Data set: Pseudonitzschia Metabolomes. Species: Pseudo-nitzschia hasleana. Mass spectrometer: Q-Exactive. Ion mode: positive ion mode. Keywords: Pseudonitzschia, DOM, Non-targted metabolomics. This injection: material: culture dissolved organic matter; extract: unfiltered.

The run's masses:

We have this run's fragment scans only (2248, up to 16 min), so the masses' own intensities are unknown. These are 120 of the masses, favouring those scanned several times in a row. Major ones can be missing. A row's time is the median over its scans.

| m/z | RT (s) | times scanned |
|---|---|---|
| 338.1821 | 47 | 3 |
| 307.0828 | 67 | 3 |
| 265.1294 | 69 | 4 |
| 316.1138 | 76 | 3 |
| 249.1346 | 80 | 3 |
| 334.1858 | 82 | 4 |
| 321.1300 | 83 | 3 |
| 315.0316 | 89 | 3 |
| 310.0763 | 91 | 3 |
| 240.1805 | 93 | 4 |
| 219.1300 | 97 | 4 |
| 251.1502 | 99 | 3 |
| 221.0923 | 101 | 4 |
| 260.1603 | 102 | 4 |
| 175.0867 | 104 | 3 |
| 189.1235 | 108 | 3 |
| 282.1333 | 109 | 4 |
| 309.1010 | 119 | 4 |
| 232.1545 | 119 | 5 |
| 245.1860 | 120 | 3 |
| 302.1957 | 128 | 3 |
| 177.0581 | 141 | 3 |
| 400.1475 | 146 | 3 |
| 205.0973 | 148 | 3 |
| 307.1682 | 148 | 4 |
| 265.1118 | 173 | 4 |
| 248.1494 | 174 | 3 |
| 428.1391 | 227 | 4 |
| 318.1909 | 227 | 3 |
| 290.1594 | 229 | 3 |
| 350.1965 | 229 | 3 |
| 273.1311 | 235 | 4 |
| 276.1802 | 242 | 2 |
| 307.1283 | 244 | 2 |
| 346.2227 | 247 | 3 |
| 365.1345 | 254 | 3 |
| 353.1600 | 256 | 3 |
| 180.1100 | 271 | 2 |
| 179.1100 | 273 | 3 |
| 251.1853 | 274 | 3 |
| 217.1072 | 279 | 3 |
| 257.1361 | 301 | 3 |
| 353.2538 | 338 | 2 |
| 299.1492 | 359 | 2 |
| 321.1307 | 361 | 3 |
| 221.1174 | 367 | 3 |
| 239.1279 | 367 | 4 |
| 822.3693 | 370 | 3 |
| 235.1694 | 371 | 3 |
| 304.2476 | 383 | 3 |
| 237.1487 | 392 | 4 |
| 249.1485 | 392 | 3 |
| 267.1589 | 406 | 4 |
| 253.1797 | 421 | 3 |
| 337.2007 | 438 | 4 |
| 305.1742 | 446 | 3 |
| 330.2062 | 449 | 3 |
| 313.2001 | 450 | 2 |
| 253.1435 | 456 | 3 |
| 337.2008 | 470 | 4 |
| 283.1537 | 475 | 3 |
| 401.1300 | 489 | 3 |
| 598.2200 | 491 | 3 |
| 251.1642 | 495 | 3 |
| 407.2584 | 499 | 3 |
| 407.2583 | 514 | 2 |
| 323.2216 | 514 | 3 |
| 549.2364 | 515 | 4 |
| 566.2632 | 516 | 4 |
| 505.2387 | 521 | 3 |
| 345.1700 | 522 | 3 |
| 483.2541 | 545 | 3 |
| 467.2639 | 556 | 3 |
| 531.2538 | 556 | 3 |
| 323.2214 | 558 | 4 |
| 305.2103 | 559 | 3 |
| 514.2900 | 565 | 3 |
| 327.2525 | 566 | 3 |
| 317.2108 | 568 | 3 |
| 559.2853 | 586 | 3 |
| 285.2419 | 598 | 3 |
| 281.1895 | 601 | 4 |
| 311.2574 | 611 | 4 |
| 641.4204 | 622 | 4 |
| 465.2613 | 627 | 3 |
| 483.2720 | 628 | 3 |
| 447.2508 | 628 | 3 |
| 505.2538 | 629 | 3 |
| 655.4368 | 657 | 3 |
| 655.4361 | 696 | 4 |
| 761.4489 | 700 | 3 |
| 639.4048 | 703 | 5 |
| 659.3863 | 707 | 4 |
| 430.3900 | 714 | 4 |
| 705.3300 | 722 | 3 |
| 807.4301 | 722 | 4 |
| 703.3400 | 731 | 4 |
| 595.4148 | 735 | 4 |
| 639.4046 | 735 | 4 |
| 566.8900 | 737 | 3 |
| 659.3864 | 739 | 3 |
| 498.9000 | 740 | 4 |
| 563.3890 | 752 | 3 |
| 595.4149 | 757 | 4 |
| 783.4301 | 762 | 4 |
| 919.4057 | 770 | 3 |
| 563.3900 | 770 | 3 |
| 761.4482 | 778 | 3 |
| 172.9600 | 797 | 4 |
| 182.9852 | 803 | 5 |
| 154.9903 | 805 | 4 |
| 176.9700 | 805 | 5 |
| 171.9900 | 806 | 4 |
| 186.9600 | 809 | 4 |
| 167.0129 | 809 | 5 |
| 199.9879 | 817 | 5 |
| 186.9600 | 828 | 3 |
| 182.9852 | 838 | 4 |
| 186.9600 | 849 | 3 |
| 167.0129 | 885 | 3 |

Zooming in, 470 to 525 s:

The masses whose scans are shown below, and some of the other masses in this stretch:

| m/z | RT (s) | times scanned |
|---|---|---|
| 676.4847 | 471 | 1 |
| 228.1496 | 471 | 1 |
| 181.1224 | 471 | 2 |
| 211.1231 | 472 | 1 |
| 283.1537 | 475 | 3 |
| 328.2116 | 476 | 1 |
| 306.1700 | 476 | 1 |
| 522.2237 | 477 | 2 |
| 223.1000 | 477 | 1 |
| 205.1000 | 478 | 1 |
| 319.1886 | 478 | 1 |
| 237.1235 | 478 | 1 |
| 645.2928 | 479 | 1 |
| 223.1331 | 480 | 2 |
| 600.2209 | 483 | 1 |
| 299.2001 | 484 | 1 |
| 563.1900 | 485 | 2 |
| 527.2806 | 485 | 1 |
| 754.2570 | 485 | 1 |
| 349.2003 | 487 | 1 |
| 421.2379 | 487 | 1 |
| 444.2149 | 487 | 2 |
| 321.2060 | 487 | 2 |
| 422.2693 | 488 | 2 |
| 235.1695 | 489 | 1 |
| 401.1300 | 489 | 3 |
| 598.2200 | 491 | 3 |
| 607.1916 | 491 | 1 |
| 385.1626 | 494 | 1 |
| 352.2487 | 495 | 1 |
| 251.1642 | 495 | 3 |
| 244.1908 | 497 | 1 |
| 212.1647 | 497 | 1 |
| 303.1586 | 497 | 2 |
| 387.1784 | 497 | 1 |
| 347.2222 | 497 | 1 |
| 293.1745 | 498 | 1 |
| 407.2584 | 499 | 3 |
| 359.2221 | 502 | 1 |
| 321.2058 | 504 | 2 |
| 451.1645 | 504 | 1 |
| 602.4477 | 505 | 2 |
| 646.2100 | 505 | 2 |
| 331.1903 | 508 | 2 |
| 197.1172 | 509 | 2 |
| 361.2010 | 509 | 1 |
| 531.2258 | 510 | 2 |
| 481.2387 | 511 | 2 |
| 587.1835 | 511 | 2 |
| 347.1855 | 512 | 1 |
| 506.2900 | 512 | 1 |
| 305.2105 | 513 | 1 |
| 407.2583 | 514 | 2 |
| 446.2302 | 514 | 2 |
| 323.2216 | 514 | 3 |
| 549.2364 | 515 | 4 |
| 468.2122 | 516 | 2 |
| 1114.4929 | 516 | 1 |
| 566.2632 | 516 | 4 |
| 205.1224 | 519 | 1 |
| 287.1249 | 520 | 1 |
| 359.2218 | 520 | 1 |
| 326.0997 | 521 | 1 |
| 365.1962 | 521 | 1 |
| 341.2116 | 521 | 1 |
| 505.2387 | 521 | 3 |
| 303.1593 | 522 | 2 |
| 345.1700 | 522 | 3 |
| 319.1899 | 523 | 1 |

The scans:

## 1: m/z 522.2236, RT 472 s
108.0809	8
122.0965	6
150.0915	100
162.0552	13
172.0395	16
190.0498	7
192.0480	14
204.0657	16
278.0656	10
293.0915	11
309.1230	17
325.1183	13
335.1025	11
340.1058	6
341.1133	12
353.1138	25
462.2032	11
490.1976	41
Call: Ion C28H32N3O7+, likely [M+H]+ of C28H31N3O7; structure open.
Fragment ions:
- 490.1976 = C27H28N3O6+ (loss of CH4O)
- 462.2032 = C26H28N3O5+ (loss of C2H4O2)
- 353.1138 = C19H17N2O5+
- 341.1133 = C18H17N2O5+
- 335.1025 = C19H15N2O4+
- 325.1183 = C18H17N2O4+
- 309.1230 = C18H17N2O3+
- 293.0915 = C17H13N2O3+
- 278.0656 = C13H12NO6+
- 204.0657 = C11H10NO3+
- 190.0498 = C10H8NO3+
- 172.0395 = C10H6NO2+
- 162.0552 = C9H8NO2+
- 150.0915 = C9H12NO+
- 122.0965 = C8H12N+
- 108.0809 = C7H10N+

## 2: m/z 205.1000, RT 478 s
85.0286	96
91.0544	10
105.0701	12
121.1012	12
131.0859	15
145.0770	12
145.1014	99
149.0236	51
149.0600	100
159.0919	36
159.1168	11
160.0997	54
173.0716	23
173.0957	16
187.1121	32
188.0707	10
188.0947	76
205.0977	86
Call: By mass alone: 131.0859 C10H11+, 105.0701 C8H9+, 91.0544 C7H7+, 85.0286 C4H5O2+.

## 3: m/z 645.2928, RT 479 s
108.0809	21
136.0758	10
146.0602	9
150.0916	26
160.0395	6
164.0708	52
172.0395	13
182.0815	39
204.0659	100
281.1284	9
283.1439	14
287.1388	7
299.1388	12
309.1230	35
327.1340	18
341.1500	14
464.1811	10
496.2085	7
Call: Ion C35H41N4O8+, likely [M+H]+ of C35H40N4O8; structure open.
Chance of each structure for C35H40N4O8 [M+H]+:
- CCc1c(Cc2[nH]c3c(c2C)C(=O)C(C(=O)OC)C3c2[nH]c(CC3NC(=O)C(C4CO4)=C3C)c(C)c2CCC(=O)O)[nH]c(C=O)c1C (in silico): 13%
- C=CC1=C(C)C(Cc2[nH]c(C3c4[nH]c(Cc5[nH]c(C=O)c(C)c5CCO)c(C)c4C(=O)C3C(=O)OC)c(CCC(=O)O)c2C)NC1=O: 9%
- something else: 78%
Fragment ions:
- 496.2085 = C26H30N3O7+
- 464.1811 = C25H26N3O6+
- 341.1500 = C19H21N2O4+
- 327.1340 = C18H19N2O4+
- 309.1230 = C18H17N2O3+
- 299.1388 = C17H19N2O3+
- 287.1388 = C16H19N2O3+
- 283.1439 = C17H19N2O2+
- 281.1284 = C17H17N2O2+
- 204.0659 = C11H10NO3+
- 182.0815 = C9H12NO3+
- 172.0395 = C10H6NO2+
- 164.0708 = C9H10NO2+
- 160.0395 = C9H6NO2+
- 150.0916 = C9H12NO+
- 146.0602 = C9H8NO+
- 136.0758 = C8H10NO+
- 108.0809 = C7H10N+

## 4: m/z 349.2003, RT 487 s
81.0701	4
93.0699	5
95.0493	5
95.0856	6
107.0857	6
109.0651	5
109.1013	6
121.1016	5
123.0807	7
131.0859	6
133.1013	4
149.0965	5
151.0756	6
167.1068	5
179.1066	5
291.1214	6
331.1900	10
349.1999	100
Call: Ion formula probably C20H29O5+.
Fragment ions:
- 349.1999 = C20H29O5+ precursor
- 331.1900 = C20H27O4+ (loss of H2O)
- 179.1066 = C11H15O2+
- 167.1068 = C10H15O2+
- 151.0756 = C9H11O2+
- 149.0965 = C10H13O+
- 133.1013 = C10H13+
- 131.0859 = C10H11+
- 123.0807 = C8H11O+
- 121.1016 = C9H13+
- 109.1013 = C8H13+
- 109.0651 = C7H9O+
- 107.0857 = C8H11+
- 95.0856 = C7H11+
- 95.0493 = C6H7O+
- 93.0699 = C7H9+
- 81.0701 = C6H9+

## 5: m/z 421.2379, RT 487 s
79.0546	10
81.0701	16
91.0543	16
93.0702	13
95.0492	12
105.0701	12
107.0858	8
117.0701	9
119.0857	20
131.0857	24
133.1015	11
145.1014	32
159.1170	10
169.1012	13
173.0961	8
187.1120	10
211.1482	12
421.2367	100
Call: Level 4: C27H32O4 | [M+H]+.
Fragment ions:
- 421.2367 = C27H33O4+ precursor
- 211.1482 = C16H19+
- 187.1120 = C13H15O+
- 173.0961 = C12H13O+
- 169.1012 = C13H13+
- 159.1170 = C12H15+
- 145.1014 = C11H13+
- 133.1015 = C10H13+
- 131.0857 = C10H11+
- 119.0857 = C9H11+
- 117.0701 = C9H9+
- 107.0858 = C8H11+
- 105.0701 = C8H9+
- 95.0492 = C6H7O+
- 93.0702 = C7H9+
- 91.0543 = C7H7+
- 81.0701 = C6H9+
- 79.0546 = C6H7+

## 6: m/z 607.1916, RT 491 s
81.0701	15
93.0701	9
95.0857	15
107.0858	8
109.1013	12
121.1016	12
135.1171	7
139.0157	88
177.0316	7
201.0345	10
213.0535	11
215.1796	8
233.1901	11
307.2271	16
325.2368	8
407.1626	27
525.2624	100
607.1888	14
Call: By mass alone: 135.1171 C10H15+, 121.1016 C9H13+, 109.1013 C8H13+, 107.0858 C8H11+, 95.0857 C7H11+, 93.0701 C7H9+, 81.0701 C6H9+.

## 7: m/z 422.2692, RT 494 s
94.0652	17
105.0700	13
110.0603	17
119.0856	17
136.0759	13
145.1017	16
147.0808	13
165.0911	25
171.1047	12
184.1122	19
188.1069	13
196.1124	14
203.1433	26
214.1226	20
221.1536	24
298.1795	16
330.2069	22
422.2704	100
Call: Formula C27H35NO3 ([M+H]+), rings plus double bonds: 11. No structure assigned.
Fragment ions:
- 422.2704 = C27H36NO3+ precursor
- 330.2069 = C20H28NO3+ (loss of C7H8)
- 298.1795 = C19H24NO2+
- 221.1536 = C14H21O2+
- 214.1226 = C14H16NO+
- 203.1433 = C14H19O+
- 196.1124 = C14H14N+
- 188.1069 = C12H14NO+
- 184.1122 = C13H14N+
- 171.1047 = C12H13N+•
- 165.0911 = C10H13O2+
- 147.0808 = C10H11O+
- 145.1017 = C11H13+
- 136.0759 = C8H10NO+
- 119.0856 = C9H11+
- 110.0603 = C6H8NO+
- 105.0700 = C8H9+
- 94.0652 = C6H8N+

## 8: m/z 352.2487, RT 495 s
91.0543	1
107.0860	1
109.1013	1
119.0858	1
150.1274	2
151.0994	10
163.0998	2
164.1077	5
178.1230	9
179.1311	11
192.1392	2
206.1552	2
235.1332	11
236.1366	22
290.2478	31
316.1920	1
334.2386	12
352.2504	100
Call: Composition C20H34NO4+; not identified further.
Fragment ions:
- 352.2504 = C20H34NO4+ precursor
- 334.2386 = C20H32NO3+ (loss of H2O)
- 290.2478 = C19H32NO+ (loss of CH2O3)
- 235.1332 = C14H19O3+
- 192.1392 = C12H18NO+
- 179.1311 = C11H17NO+•
- 178.1230 = C11H16NO+
- 164.1077 = C10H14NO+
- 151.0994 = C9H13NO+•
- 150.1274 = C10H16N+
- 119.0858 = C9H11+
- 109.1013 = C8H13+
- 107.0860 = C8H11+
- 91.0543 = C7H7+

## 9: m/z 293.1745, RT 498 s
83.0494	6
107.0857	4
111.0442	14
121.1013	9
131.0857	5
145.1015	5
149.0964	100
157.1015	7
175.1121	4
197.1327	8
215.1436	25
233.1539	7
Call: Composition C17H25O4+; not identified further.
Fragment ions:
- 233.1539 = C15H21O2+ (loss of C2H4O2)
- 215.1436 = C15H19O+ (loss of C2H6O3)
- 197.1327 = C15H17+
- 175.1121 = C12H15O+
- 157.1015 = C12H13+
- 149.0964 = C10H13O+
- 145.1015 = C11H13+
- 131.0857 = C10H11+
- 121.1013 = C9H13+
- 111.0442 = C6H7O2+
- 107.0857 = C8H11+
- 83.0494 = C5H7O+

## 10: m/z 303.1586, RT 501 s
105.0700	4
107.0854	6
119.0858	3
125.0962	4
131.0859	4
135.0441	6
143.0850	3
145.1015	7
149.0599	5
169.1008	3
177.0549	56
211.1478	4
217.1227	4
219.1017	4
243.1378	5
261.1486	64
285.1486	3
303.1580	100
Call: Composition C18H23O4+; not identified further.
Fragment ions:
- 303.1580 = C18H23O4+ precursor
- 285.1486 = C18H21O3+ (loss of H2O)
- 261.1486 = C16H21O3+ (loss of C2H2O)
- 243.1378 = C16H19O2+ (loss of C2H4O2)
- 219.1017 = C13H15O3+ (loss of C5H8O)
- 217.1227 = C14H17O2+ (loss of C4H6O2)
- 211.1478 = C16H19+ (loss of C2H4O4)
- 177.0549 = C10H9O3+
- 169.1008 = C13H13+
- 149.0599 = C9H9O2+
- 145.1015 = C11H13+
- 143.0850 = C11H11+
- 135.0441 = C8H7O2+
- 131.0859 = C10H11+
- 125.0962 = C8H13O+
- 119.0858 = C9H11+
- 107.0854 = C8H11+
- 105.0700 = C8H9+

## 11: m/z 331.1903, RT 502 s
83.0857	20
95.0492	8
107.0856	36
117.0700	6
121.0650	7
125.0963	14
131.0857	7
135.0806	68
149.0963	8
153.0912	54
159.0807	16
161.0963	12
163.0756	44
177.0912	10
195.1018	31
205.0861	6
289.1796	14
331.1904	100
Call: Composition C20H27O4+; not identified further.
Fragment ions:
- 331.1904 = C20H27O4+ precursor
- 289.1796 = C18H25O3+ (loss of C2H2O)
- 205.0861 = C12H13O3+
- 195.1018 = C11H15O3+
- 177.0912 = C11H13O2+
- 163.0756 = C10H11O2+
- 161.0963 = C11H13O+
- 159.0807 = C11H11O+
- 153.0912 = C9H13O2+
- 149.0963 = C10H13O+
- 135.0806 = C9H11O+
- 131.0857 = C10H11+
- 125.0963 = C8H13O+
- 121.0650 = C8H9O+
- 117.0700 = C9H9+
- 107.0856 = C8H11+
- 95.0492 = C6H7O+
- 83.0857 = C6H11+

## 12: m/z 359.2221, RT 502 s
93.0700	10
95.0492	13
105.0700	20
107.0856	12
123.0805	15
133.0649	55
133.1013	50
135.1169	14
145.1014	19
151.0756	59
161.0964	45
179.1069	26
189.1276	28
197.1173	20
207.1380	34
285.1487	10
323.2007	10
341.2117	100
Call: Composition C22H31O4+; not identified further.
Fragment ions:
- 341.2117 = C22H29O3+ (loss of H2O)
- 323.2007 = C22H27O2+ (loss of 2 H2O)
- 285.1487 = C18H21O3+ (loss of C4H10O)
- 207.1380 = C13H19O2+
- 197.1173 = C11H17O3+
- 189.1276 = C13H17O+
- 179.1069 = C11H15O2+
- 161.0964 = C11H13O+
- 151.0756 = C9H11O2+
- 145.1014 = C11H13+
- 135.1169 = C10H15+
- 133.1013 = C10H13+
- 133.0649 = C9H9O+
- 123.0805 = C8H11O+
- 107.0856 = C8H11+
- 105.0700 = C8H9+
- 95.0492 = C6H7O+
- 93.0700 = C7H9+

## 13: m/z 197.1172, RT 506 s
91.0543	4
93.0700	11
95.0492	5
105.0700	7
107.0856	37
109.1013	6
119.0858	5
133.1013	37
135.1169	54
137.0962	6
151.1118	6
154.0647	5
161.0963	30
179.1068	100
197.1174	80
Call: Neutral formula C11H16O3 ([M+H]+); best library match Loliolide, SMILES CC1(C)CC(O)CC2(C)OC(=O)C=C12.
Fragment ions:
- 197.1174 = C11H17O3+ precursor
- 179.1068 = C11H15O2+ (loss of H2O)
- 161.0963 = C11H13O+ (loss of 2 H2O)
- 151.1118 = C10H15O+ (loss of CH2O2)
- 137.0962 = C9H13O+ (loss of C2H4O2)
- 135.1169 = C10H15+ (loss of CH2O3)
- 133.1013 = C10H13+ (loss of CH2O2 + H2O)
- 119.0858 = C9H11+ (loss of C2H6O3)
- 109.1013 = C8H13+ (loss of C3H4O3)
- 107.0856 = C8H11+ (loss of C3H6O3)
- 105.0700 = C8H9+ (loss of C3H8O3)
- 95.0492 = C6H7O+
- 93.0700 = C7H9+
- 91.0543 = C7H7+

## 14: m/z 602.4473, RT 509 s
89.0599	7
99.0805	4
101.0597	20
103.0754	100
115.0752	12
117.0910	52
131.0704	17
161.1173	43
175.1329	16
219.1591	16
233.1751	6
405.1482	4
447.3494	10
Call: Ion C29H64NO11+, likely [M+NH4]+ of C29H60O11; structure open.
Fragment ions:
- 233.1751 = C12H25O4+
- 219.1591 = C11H23O4+
- 175.1329 = C9H19O3+
- 161.1173 = C8H17O3+
- 131.0704 = C6H11O3+
- 117.0910 = C6H13O2+
- 115.0752 = C6H11O2+
- 103.0754 = C5H11O2+
- 101.0597 = C5H9O2+
- 99.0805 = C6H11O+
- 89.0599 = C4H9O2+

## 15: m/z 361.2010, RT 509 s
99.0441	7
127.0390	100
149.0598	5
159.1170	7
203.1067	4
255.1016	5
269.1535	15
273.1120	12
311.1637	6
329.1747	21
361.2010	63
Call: Composition C21H29O5+; not identified further.
Fragment ions:
- 361.2010 = C21H29O5+ precursor
- 329.1747 = C20H25O4+ (loss of CH4O)
- 311.1637 = C20H23O3+
- 273.1120 = C16H17O4+ (loss of C5H12O)
- 269.1535 = C18H21O2+ (loss of C3H8O3)
- 203.1067 = C13H15O2+
- 159.1170 = C12H15+
- 149.0598 = C9H9O2+
- 127.0390 = C6H7O3+
- 99.0441 = C5H7O2+

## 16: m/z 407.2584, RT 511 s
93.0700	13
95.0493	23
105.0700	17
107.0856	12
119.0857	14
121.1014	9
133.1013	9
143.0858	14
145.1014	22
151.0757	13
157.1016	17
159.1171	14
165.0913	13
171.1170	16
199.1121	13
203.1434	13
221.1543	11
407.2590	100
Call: Ion formula probably C27H35O3+.
Fragment ions:
- 407.2590 = C27H35O3+ precursor
- 221.1543 = C14H21O2+
- 203.1434 = C14H19O+
- 199.1121 = C14H15O+
- 171.1170 = C13H15+
- 165.0913 = C10H13O2+
- 159.1171 = C12H15+
- 157.1016 = C12H13+
- 151.0757 = C9H11O2+
- 145.1014 = C11H13+
- 143.0858 = C11H11+
- 133.1013 = C10H13+
- 121.1014 = C9H13+
- 119.0857 = C9H11+
- 107.0856 = C8H11+
- 105.0700 = C8H9+
- 95.0493 = C6H7O+
- 93.0700 = C7H9+

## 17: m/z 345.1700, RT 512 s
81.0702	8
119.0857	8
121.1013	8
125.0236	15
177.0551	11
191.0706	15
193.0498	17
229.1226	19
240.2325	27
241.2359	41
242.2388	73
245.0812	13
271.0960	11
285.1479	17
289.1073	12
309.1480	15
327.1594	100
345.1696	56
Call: Composition C20H25O5+; not identified further.
Chance of each structure for C20H24O5 [M+H]+:
- CC(=CC=O)C=C1C=C(C2C=C3C(C)(C)CC(O)CC3(C)O2)C(=O)O1: 6%
- CC(=CC=O)C=C1C=C(C=CC23OC2(C)CC(O)CC3(C)C)C(=O)O1: 5%
- something else: 89%
Fragment ions:
- 345.1696 = C20H25O5+ precursor
- 327.1594 = C20H23O4+ (loss of H2O)
- 309.1480 = C20H21O3+ (loss of 2 H2O)
- 289.1073 = C16H17O5+ (loss of C4H8)
- 285.1479 = C18H21O3+ (loss of C2H4O2)
- 271.0960 = C16H15O4+ (loss of C4H10O)
- 245.0812 = C14H13O4+
- 229.1226 = C15H17O2+
- 193.0498 = C10H9O4+
- 191.0706 = C11H11O3+
- 177.0551 = C10H9O3+
- 125.0236 = C6H5O3+
- 121.1013 = C9H13+
- 119.0857 = C9H11+
- 81.0702 = C6H9+

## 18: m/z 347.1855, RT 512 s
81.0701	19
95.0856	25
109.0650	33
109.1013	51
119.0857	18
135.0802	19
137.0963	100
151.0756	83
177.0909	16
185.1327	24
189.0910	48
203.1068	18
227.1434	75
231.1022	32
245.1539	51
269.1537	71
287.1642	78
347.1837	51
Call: Composition C20H27O5+; not identified further.
Fragment ions:
- 347.1837 = C20H27O5+ precursor
- 287.1642 = C18H23O3+ (loss of C2H4O2)
- 269.1537 = C18H21O2+ (loss of C2H6O3)
- 245.1539 = C16H21O2+
- 231.1022 = C14H15O3+
- 227.1434 = C16H19O+
- 203.1068 = C13H15O2+
- 189.0910 = C12H13O2+
- 185.1327 = C14H17+
- 177.0909 = C11H13O2+
- 151.0756 = C9H11O2+
- 137.0963 = C9H13O+
- 135.0802 = C9H11O+
- 119.0857 = C9H11+
- 109.1013 = C8H13+
- 109.0650 = C7H9O+
- 95.0856 = C7H11+
- 81.0701 = C6H9+

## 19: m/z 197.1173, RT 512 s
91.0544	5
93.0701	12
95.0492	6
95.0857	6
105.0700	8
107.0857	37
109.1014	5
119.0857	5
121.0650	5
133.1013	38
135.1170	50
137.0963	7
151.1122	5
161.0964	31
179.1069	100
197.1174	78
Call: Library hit: Loliolide; C11H16O3; [M+H]+; CC1(C)CC(O)CC2(C)OC(=O)C=C12.
Fragment ions:
- 197.1174 = C11H17O3+ precursor
- 179.1069 = C11H15O2+ (loss of H2O)
- 161.0964 = C11H13O+ (loss of 2 H2O)
- 151.1122 = C10H15O+ (loss of CH2O2)
- 137.0963 = C9H13O+ (loss of C2H4O2)
- 135.1170 = C10H15+ (loss of CH2O3)
- 133.1013 = C10H13+ (loss of CH2O2 + H2O)
- 121.0650 = C8H9O+ (loss of C3H8O2)
- 119.0857 = C9H11+ (loss of C2H6O3)
- 109.1014 = C8H13+ (loss of C3H4O3)
- 107.0857 = C8H11+ (loss of C3H6O3)
- 105.0700 = C8H9+ (loss of C3H8O3)
- 95.0857 = C7H11+
- 95.0492 = C6H7O+
- 93.0701 = C7H9+
- 91.0544 = C7H7+

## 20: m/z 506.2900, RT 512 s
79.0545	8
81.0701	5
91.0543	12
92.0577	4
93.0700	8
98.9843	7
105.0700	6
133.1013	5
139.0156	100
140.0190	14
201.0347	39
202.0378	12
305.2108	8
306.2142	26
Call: By mass alone: 133.1013 C10H13+, 105.0700 C8H9+, 93.0700 C7H9+, 91.0543 C7H7+, 79.0545 C6H7+.

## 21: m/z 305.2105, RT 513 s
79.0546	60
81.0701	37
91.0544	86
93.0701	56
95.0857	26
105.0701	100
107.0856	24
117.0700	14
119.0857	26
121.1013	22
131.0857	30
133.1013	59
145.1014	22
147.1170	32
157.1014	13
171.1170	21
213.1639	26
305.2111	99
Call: Composition C19H29O3+; not identified further.
Fragment ions:
- 305.2111 = C19H29O3+ precursor
- 213.1639 = C16H21+ (loss of C3H8O3)
- 171.1170 = C13H15+
- 157.1014 = C12H13+
- 147.1170 = C11H15+
- 145.1014 = C11H13+
- 133.1013 = C10H13+
- 131.0857 = C10H11+
- 121.1013 = C9H13+
- 119.0857 = C9H11+
- 117.0700 = C9H9+
- 107.0856 = C8H11+
- 105.0701 = C8H9+
- 95.0857 = C7H11+
- 93.0701 = C7H9+
- 91.0544 = C7H7+
- 81.0701 = C6H9+
- 79.0546 = C6H7+

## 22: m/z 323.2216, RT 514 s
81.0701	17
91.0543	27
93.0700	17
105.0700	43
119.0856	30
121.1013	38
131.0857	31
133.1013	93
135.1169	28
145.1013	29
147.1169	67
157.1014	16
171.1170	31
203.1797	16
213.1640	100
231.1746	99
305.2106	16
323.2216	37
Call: Composition C19H31O4+; not identified further.
Fragment ions:
- 323.2216 = C19H31O4+ precursor
- 305.2106 = C19H29O3+ (loss of H2O)
- 231.1746 = C16H23O+ (loss of C3H8O3)
- 213.1640 = C16H21+
- 203.1797 = C15H23+
- 171.1170 = C13H15+
- 157.1014 = C12H13+
- 147.1169 = C11H15+
- 145.1013 = C11H13+
- 135.1169 = C10H15+
- 133.1013 = C10H13+
- 131.0857 = C10H11+
- 121.1013 = C9H13+
- 119.0856 = C9H11+
- 105.0700 = C8H9+
- 93.0700 = C7H9+
- 91.0543 = C7H7+
- 81.0701 = C6H9+

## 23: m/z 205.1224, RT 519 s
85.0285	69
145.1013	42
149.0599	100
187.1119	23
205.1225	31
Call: Composition C13H17O2+; not identified further.
Fragment ions:
- 205.1225 = C13H17O2+ precursor
- 187.1119 = C13H15O+ (loss of H2O)
- 149.0599 = C9H9O2+ (loss of C4H8)
- 145.1013 = C11H13+ (loss of C2H4O2)
- 85.0285 = C4H5O2+

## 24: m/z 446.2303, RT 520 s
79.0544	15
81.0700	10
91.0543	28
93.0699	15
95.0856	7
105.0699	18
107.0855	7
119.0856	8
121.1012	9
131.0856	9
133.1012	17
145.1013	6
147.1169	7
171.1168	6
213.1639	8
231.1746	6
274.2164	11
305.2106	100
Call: Fragments are those of a lysophosphatidylethanolamine. Mass fits LPE 16:4, C21H36NO7P, as [M+H]+. Double-bond position and branching are not determined.
Fragment ions:
- 305.2106 = C19H29O3+
- 274.2164 = C18H28NO+
- 231.1746 = C16H23O+
- 213.1639 = C16H21+
- 171.1168 = C13H15+
- 147.1169 = C11H15+
- 145.1013 = C11H13+
- 133.1012 = C10H13+
- 131.0856 = C10H11+
- 121.1012 = C9H13+
- 119.0856 = C9H11+
- 107.0855 = C8H11+
- 105.0699 = C8H9+
- 95.0856 = C7H11+
- 93.0699 = C7H9+
- 91.0543 = C7H7+
- 81.0700 = C6H9+
- 79.0544 = C6H7+

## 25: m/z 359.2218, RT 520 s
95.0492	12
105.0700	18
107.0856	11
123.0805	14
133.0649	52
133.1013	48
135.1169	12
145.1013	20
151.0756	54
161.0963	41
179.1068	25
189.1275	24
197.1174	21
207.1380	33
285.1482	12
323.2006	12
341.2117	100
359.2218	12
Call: Composition C22H31O4+; not identified further.
Fragment ions:
- 359.2218 = C22H31O4+ precursor
- 341.2117 = C22H29O3+ (loss of H2O)
- 323.2006 = C22H27O2+ (loss of 2 H2O)
- 285.1482 = C18H21O3+ (loss of C4H10O)
- 207.1380 = C13H19O2+
- 197.1174 = C11H17O3+
- 189.1275 = C13H17O+
- 179.1068 = C11H15O2+
- 161.0963 = C11H13O+
- 151.0756 = C9H11O2+
- 145.1013 = C11H13+
- 135.1169 = C10H15+
- 133.1013 = C10H13+
- 133.0649 = C9H9O+
- 123.0805 = C8H11O+
- 107.0856 = C8H11+
- 105.0700 = C8H9+
- 95.0492 = C6H7O+

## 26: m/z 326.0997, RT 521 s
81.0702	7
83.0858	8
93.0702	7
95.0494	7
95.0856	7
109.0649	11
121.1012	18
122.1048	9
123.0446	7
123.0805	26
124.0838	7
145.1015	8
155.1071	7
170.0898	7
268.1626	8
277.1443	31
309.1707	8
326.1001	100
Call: By mass alone: 155.1071 C9H15O2+, 145.1015 C11H13+, 123.0805 C8H11O+, 123.0446 C7H7O2+, 121.1012 C9H13+, 109.0649 C7H9O+, 95.0856 C7H11+, 95.0494 C6H7O+, 93.0702 C7H9+, 83.0858 C6H11+, 81.0702 C6H9+.

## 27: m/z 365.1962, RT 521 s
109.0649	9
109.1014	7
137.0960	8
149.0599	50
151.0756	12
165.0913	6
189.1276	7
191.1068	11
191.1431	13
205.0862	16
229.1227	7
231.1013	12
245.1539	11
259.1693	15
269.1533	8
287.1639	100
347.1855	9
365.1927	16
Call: Ion C20H29O6+, likely [M+H]+ of C20H28O6; structure open.
Chance of each structure for C20H28O6 [M+H]+:
- CC(=O)OC1CCC(C)(C)C2(O)C(O)C3C(=O)C4=C(CC3CC12)OCC4: 10%
- COC(=O)C1(C)CCCC2(C)C1CCC1(O)OC12CCC1=CCOC1=O: 4%
- something else: 86%
Fragment ions:
- 365.1927 = C20H29O6+ precursor
- 347.1855 = C20H27O5+ (loss of H2O)
- 287.1639 = C18H23O3+ (loss of C2H6O3)
- 269.1533 = C18H21O2+
- 259.1693 = C17H23O2+
- 245.1539 = C16H21O2+
- 231.1013 = C14H15O3+
- 229.1227 = C15H17O2+
- 205.0862 = C12H13O3+
- 191.1431 = C13H19O+
- 191.1068 = C12H15O2+
- 189.1276 = C13H17O+
- 165.0913 = C10H13O2+
- 151.0756 = C9H11O2+
- 149.0599 = C9H9O2+
- 137.0960 = C9H13O+
- 109.1014 = C8H13+
- 109.0649 = C7H9O+

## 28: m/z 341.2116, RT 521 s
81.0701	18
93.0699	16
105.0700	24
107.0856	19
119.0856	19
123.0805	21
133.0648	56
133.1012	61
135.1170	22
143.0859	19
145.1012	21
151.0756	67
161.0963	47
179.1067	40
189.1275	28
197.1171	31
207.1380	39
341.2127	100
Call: Composition C22H29O3+; not identified further.
Fragment ions:
- 341.2127 = C22H29O3+ precursor
- 207.1380 = C13H19O2+
- 197.1171 = C11H17O3+
- 189.1275 = C13H17O+
- 179.1067 = C11H15O2+
- 161.0963 = C11H13O+
- 151.0756 = C9H11O2+
- 145.1012 = C11H13+
- 143.0859 = C11H11+
- 135.1170 = C10H15+
- 133.1012 = C10H13+
- 133.0648 = C9H9O+
- 123.0805 = C8H11O+
- 119.0856 = C9H11+
- 107.0856 = C8H11+
- 105.0700 = C8H9+
- 93.0699 = C7H9+
- 81.0701 = C6H9+

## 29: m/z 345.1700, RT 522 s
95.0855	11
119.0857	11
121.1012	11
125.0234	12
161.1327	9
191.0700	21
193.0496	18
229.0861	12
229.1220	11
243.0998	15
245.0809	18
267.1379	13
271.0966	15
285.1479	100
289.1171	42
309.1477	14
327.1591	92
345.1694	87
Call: Composition C20H25O5+; not identified further.
Fragment ions:
- 345.1694 = C20H25O5+ precursor
- 327.1591 = C20H23O4+ (loss of H2O)
- 309.1477 = C20H21O3+ (loss of 2 H2O)
- 285.1479 = C18H21O3+ (loss of C2H4O2)
- 271.0966 = C16H15O4+ (loss of C4H10O)
- 267.1379 = C18H19O2+ (loss of C2H6O3)
- 245.0809 = C14H13O4+
- 229.1220 = C15H17O2+
- 229.0861 = C14H13O3+
- 193.0496 = C10H9O4+
- 191.0700 = C11H11O3+
- 161.1327 = C12H17+
- 125.0234 = C6H5O3+
- 121.1012 = C9H13+
- 119.0857 = C9H11+
- 95.0855 = C7H11+

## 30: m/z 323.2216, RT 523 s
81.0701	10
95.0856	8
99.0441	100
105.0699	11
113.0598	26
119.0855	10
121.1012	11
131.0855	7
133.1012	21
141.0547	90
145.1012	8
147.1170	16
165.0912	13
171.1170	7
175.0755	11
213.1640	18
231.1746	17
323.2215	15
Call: Composition C19H31O4+; not identified further.
Fragment ions:
- 323.2215 = C19H31O4+ precursor
- 231.1746 = C16H23O+ (loss of C3H8O3)
- 213.1640 = C16H21+
- 175.0755 = C11H11O2+
- 171.1170 = C13H15+
- 165.0912 = C10H13O2+
- 147.1170 = C11H15+
- 145.1012 = C11H13+
- 141.0547 = C7H9O3+
- 133.1012 = C10H13+
- 131.0855 = C10H11+
- 121.1012 = C9H13+
- 119.0855 = C9H11+
- 113.0598 = C6H9O2+
- 105.0699 = C8H9+
- 99.0441 = C5H7O2+
- 95.0856 = C7H11+
- 81.0701 = C6H9+

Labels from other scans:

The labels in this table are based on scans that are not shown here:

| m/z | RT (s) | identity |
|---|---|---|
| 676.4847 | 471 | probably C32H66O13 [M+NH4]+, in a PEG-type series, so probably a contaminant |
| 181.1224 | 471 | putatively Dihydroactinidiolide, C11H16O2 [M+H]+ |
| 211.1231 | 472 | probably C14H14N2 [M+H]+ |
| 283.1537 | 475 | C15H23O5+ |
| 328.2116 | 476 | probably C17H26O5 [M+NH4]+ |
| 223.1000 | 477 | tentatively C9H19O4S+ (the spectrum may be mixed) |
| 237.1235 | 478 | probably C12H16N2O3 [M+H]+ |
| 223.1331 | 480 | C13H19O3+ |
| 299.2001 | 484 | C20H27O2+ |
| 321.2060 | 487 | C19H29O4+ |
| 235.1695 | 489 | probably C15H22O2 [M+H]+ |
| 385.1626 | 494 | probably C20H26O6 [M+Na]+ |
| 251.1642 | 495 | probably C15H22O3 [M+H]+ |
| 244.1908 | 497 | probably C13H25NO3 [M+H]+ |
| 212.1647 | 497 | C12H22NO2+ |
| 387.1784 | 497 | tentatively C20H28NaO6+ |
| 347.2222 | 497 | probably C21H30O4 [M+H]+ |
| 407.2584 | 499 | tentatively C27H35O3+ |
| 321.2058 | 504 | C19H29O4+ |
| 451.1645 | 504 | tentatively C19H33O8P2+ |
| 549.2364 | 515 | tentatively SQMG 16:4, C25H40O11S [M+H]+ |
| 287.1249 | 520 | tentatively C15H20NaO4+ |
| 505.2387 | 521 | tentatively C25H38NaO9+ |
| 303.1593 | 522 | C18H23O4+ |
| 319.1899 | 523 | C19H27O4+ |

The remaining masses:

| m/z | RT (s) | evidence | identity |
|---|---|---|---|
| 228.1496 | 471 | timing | probably [M+NH4]+ of the molecule that gives 211.1231 (C14H14N2) |
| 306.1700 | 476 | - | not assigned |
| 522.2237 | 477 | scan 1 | probably C28H31N3O7 [M+H]+ |
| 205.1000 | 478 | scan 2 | not assigned |
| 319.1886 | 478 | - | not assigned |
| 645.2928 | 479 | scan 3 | probably C35H40N4O8 [M+H]+ |
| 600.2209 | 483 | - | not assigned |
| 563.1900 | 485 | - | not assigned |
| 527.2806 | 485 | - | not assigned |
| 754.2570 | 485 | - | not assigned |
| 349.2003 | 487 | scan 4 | tentatively C20H29O5+ |
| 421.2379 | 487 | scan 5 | probably C27H32O4 [M+H]+ |
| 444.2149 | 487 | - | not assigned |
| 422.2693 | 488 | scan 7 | probably C27H35NO3 [M+H]+ |
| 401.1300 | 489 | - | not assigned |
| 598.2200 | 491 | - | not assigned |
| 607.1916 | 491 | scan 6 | not assigned |
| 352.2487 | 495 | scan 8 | C20H34NO4+ |
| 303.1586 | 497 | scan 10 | C18H23O4+ |
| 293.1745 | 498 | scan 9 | C17H25O4+ |
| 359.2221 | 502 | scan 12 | C22H31O4+ |
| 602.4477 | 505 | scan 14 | probably C29H60O11 [M+NH4]+ |
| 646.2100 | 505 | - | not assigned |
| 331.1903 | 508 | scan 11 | C20H27O4+ |
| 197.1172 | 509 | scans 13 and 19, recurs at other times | putatively Loliolide, C11H16O3 [M+H]+ (perhaps background, or a peak's tail) |
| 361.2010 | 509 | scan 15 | C21H29O5+ |
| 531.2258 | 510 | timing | probably [M+H-H2O]+ of the molecule that gives 549.2364 (tentatively SQMG 16:4) |
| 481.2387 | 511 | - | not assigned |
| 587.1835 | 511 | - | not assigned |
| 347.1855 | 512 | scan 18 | C20H27O5+ |
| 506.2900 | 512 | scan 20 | not assigned |
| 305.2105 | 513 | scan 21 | C19H29O3+ |
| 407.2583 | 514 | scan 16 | tentatively C27H35O3+ |
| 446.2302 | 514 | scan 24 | LPE 16:4, C21H36NO7P [M+H]+ |
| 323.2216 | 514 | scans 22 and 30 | C19H31O4+ |
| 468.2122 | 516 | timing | probably [M+Na]+ of the molecule that gives 446.2302 (LPE 16:4) |
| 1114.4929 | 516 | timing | probably [2M+NH4]+ of the molecule that gives 549.2364 (tentatively SQMG 16:4) |
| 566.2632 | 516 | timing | probably [M+NH4]+ of the molecule that gives 549.2364 (tentatively SQMG 16:4) |
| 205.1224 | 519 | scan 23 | C13H17O2+ |
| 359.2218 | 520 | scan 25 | C22H31O4+ |
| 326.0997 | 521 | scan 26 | not assigned |
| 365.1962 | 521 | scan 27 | probably C20H28O6 [M+H]+ |
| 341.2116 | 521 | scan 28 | C22H29O3+ |
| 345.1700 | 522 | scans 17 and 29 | C20H25O5+ |

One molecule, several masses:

- At 472 s, 2 masses probably come from one molecule, C14H14N2: 211.1231 [M+H]+ and 228.1496 [M+NH4]+.
- At 514 s, 2 masses probably come from one molecule, LPE 16:4 (C21H36NO7P): 446.2302 [M+H]+ and 468.2122 [M+Na]+.
- At 515 s, 4 masses probably come from one molecule, tentatively SQMG 16:4 (C25H40O11S): 549.2364 [M+H]+, 566.2632 [M+NH4]+, 531.2258 [M+H-H2O]+ and 1114.4929 [2M+NH4]+.